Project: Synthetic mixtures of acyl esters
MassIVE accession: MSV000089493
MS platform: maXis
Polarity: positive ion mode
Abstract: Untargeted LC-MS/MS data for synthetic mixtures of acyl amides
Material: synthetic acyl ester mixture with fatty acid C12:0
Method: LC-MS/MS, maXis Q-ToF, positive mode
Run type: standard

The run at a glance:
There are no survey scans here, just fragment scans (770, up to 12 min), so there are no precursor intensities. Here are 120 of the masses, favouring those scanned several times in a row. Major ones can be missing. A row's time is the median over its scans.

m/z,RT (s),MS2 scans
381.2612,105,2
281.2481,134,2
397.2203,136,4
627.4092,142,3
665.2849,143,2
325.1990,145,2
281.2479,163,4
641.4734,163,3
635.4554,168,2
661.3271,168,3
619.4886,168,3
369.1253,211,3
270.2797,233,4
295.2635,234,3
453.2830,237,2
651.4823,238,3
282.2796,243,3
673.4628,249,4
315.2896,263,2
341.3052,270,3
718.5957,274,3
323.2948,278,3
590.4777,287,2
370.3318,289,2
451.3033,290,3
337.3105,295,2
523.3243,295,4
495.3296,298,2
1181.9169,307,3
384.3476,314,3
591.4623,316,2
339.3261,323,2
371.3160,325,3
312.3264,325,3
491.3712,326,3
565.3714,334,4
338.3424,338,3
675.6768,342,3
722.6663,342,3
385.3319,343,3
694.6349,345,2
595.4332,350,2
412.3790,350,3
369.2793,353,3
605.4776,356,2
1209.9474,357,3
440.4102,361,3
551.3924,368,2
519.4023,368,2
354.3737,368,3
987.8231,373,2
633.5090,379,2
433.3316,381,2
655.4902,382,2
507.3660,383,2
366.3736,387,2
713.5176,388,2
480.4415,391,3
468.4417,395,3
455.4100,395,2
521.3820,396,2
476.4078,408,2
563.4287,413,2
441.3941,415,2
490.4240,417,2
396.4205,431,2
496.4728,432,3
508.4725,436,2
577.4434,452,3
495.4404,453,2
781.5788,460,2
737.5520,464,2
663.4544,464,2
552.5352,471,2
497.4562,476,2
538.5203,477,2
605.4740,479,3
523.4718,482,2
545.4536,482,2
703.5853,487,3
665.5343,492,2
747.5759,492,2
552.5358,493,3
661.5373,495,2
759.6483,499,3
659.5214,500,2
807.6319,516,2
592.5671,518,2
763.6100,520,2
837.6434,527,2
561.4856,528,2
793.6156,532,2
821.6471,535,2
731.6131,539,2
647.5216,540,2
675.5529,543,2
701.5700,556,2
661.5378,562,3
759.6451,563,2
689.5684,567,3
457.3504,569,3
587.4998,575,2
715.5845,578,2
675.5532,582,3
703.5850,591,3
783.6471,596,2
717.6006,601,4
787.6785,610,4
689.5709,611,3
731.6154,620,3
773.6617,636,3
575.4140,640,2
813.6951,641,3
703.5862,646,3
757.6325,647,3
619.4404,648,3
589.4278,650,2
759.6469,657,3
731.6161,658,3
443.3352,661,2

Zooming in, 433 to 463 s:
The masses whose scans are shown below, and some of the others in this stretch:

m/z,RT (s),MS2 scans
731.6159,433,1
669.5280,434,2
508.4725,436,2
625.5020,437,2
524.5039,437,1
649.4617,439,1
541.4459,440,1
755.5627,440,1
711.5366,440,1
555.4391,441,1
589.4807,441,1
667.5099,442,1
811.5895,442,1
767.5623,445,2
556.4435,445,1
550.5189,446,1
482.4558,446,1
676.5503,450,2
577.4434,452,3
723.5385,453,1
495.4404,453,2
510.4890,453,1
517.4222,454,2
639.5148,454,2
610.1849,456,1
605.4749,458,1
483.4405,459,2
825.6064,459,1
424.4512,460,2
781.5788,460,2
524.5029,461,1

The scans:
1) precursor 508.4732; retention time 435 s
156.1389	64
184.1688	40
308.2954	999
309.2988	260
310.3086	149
Tentative composition C32H62NO3+.
Assigned peaks:
- 156.1389: C9H18NO+
- 184.1688: C11H22NO+
- 308.2954: C20H38NO+

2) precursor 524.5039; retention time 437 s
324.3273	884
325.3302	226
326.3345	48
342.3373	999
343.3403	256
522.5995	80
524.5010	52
Tentative composition C33H66NO3+. Likely class: Fatty Acyls.
Assigned peaks:
- 324.3273: C21H42NO+
- 342.3373: C21H44NO2+
- 524.5010: C33H66NO3+ precursor

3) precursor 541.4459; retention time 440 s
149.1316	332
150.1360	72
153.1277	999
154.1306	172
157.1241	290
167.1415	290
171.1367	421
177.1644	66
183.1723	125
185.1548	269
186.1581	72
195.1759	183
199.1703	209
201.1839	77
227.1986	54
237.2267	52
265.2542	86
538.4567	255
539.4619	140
C32H61O6+; most likely C32H60O6 as [M+H]+. No structure assigned.

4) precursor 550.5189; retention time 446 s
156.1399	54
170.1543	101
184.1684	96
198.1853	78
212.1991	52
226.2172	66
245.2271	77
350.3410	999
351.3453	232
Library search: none. Ranked ion formulas (unconfirmed): C35H68NO3+, score 0.47. Low-mass fragments fit 170.1543 C10H20NO+.

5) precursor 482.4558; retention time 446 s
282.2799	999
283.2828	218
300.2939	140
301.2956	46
Tentative composition C30H60NO3+. A better scan would help confirm this.
Assigned peaks:
- 282.2799: C18H36NO+

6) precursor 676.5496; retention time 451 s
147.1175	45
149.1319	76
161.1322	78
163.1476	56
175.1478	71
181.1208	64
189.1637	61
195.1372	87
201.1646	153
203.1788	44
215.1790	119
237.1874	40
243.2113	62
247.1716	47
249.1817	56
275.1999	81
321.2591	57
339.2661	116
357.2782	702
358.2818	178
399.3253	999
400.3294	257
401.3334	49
C41H74NO6+; most likely C41H70O6 as [M+NH4]+. No structure assigned. A better scan would help confirm this.
Assigned peaks:
- 147.1175: C11H15+
- 149.1319: C11H17+
- 161.1322: C12H17+
- 163.1476: C12H19+
- 175.1478: C13H19+
- 189.1637: C14H21+
- 195.1372: C12H19O2+
- 201.1646: C15H21+
- 203.1788: C15H23+
- 215.1790: C16H23+
- 243.2113: C18H27+
- 275.1999: C18H27O2+
- 357.2782: C24H37O2+
- 399.3253: C27H43O2+

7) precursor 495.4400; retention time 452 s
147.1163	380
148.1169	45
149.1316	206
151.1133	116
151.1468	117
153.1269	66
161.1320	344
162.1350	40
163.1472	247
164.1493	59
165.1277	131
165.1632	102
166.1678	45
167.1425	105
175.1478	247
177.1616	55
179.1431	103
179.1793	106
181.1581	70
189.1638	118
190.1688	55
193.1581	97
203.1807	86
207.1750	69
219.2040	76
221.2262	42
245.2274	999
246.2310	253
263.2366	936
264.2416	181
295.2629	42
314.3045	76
Ion formula C31H59O4+; adduct and structure open. Likely class: Fatty Acyls.
Assigned peaks:
- 147.1163: C11H15+
- 149.1316: C11H17+
- 153.1269: C10H17O+
- 161.1320: C12H17+
- 163.1472: C12H19+
- 165.1277: C11H17O+
- 165.1632: C12H21+
- 167.1425: C11H19O+
- 175.1478: C13H19+
- 179.1431: C12H19O+
- 179.1793: C13H23+
- 181.1581: C12H21O+
- 189.1638: C14H21+
- 193.1581: C13H21O+
- 207.1750: C14H23O+
- 221.2262: C16H29+
- 245.2274: C18H29+
- 263.2366: C18H31O+
- 295.2629: C19H35O2+

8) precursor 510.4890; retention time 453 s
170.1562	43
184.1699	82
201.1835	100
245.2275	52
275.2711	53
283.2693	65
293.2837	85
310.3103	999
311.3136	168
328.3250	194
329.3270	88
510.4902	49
C32H64NO3+; most likely C32H63NO3 as [M+H]+. No structure assigned. Likely class: Fatty Acyls.
Assigned peaks:
- 184.1699: C11H22NO+
- 293.2837: C20H37O+
- 310.3103: C20H40NO+
- 510.4902: C32H64NO3+ precursor

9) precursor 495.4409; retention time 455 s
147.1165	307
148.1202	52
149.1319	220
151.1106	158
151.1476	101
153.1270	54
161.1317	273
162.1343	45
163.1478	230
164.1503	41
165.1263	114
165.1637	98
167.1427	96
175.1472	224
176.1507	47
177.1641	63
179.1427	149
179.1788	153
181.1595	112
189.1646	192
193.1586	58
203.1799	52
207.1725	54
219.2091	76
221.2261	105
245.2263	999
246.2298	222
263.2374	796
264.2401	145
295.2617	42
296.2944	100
Ion formula C31H59O4+; adduct and structure open. Likely class: Fatty Acyls.
Assigned peaks:
- 147.1165: C11H15+
- 149.1319: C11H17+
- 151.1476: C11H19+
- 153.1270: C10H17O+
- 161.1317: C12H17+
- 163.1478: C12H19+
- 165.1637: C12H21+
- 167.1427: C11H19O+
- 175.1472: C13H19+
- 177.1641: C13H21+
- 179.1427: C12H19O+
- 179.1788: C13H23+
- 181.1595: C12H21O+
- 189.1646: C14H21+
- 193.1586: C13H21O+
- 203.1799: C15H23+
- 221.2261: C16H29+
- 245.2263: C18H29+
- 263.2374: C18H31O+

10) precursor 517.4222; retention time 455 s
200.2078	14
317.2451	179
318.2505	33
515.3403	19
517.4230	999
C31H58NaO4+; most likely C31H58O4 as [M+Na]+. No structure assigned. Likely class: Fatty Acyls. This ion alone may not settle the call.
Assigned peaks:
- 317.2451: C19H34NaO2+
- 517.4230: C31H58NaO4+ precursor

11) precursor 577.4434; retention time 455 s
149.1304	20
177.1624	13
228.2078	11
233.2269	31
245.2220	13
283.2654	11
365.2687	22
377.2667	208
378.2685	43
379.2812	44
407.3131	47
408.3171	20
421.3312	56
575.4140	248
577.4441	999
Tentative composition C33H62NaO6+. Likely class: Glycerolipids.
Assigned peaks:
- 233.2269: C17H29+
- 365.2687: C22H37O4+
- 377.2667: C21H38NaO4+
- 379.2812: C21H40NaO4+
- 407.3131: C23H44NaO4+
- 421.3312: C26H45O4+
- 577.4441: C33H62NaO6+ precursor

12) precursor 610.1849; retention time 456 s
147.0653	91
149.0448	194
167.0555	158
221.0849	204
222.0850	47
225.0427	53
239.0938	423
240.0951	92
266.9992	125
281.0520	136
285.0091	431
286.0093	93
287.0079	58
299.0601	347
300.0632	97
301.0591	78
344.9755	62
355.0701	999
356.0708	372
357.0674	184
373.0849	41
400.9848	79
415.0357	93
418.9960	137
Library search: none. No formula scored well. Low-mass fragments fit 149.0448 C5H9O5+, 147.0653 C6H11O4+.

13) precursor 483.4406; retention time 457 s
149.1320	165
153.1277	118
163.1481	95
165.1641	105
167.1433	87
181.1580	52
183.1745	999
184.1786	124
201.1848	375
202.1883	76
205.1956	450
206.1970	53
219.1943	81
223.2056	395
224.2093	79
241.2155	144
C30H59O4+; most likely C30H58O4 as [M+H]+. No structure assigned. Likely class: Fatty Acyls.
Assigned peaks:
- 149.1320: C11H17+
- 153.1277: C10H17O+
- 163.1481: C12H19+
- 165.1641: C12H21+
- 167.1433: C11H19O+
- 181.1580: C12H21O+
- 183.1745: C12H23O+
- 201.1848: C12H25O2+
- 205.1956: C15H25+
- 223.2056: C15H27O+
- 241.2155: C15H29O2+
Chance of each structure for C30H58O4 [M+H]+:
- 3-dodecanoyloxyoctadecanoic acid, CCCCCCCCCCCCCCCC(CC(=O)O)OC(=O)CCCCCCCCCCC 0.18
- 12-dodecanoyloxyoctadecanoic acid, CCCCCCCCCCCC(=O)OC(CCCCCC)CCCCCCCCCCC(=O)O 0.08
- FAHFA 30:0, CCCCCCCCCCCC(=O)OC(CCCCCCCCC)CCCCCCCC(=O)O 0.03
- something else 0.71

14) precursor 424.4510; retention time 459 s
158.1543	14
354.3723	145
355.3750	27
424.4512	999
C28H58NO+; most likely C28H57NO as [M+H]+. No structure assigned. Likely class: Fatty Acyls.
Assigned peaks:
- 158.1543: C9H20NO+
- 354.3723: C23H48NO+ (loss of C5H10)
- 424.4512: C28H58NO+ precursor

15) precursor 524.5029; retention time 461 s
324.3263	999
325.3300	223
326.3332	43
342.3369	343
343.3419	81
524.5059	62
Tentative composition C33H66NO3+. Likely class: Fatty Acyls.
Assigned peaks:
- 324.3263: C21H42NO+
- 342.3369: C21H44NO2+
- 524.5059: C33H66NO3+ precursor

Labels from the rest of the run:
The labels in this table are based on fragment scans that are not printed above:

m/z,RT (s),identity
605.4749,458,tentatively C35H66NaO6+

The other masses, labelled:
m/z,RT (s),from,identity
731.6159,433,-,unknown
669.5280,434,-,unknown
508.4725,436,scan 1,tentatively C32H62NO3+
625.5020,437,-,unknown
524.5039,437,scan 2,tentatively C33H66NO3+
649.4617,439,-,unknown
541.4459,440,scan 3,probably C32H60O6 [M+H]+
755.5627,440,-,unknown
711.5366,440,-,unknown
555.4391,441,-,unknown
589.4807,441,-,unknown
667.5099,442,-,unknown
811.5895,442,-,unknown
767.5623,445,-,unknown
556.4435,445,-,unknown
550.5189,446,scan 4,unknown
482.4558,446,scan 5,tentatively C30H60NO3+
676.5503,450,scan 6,probably C41H70O6 [M+NH4]+
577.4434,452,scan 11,tentatively C33H62NaO6+
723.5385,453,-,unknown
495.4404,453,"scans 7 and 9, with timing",probably [M+H]+ of the molecule that gives 517.4222 (C31H58O4)
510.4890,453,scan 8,probably C32H63NO3 [M+H]+
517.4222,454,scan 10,probably C31H58O4 [M+Na]+
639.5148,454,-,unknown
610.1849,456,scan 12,unknown
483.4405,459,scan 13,probably C30H58O4 [M+H]+
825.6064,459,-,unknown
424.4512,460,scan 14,probably C28H57NO [M+H]+
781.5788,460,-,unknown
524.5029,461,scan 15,tentatively C33H66NO3+

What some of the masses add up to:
- At 454 s, 2 masses probably come from one molecule, C31H58O4: 517.4222 [M+Na]+ and 495.4404 [M+H]+.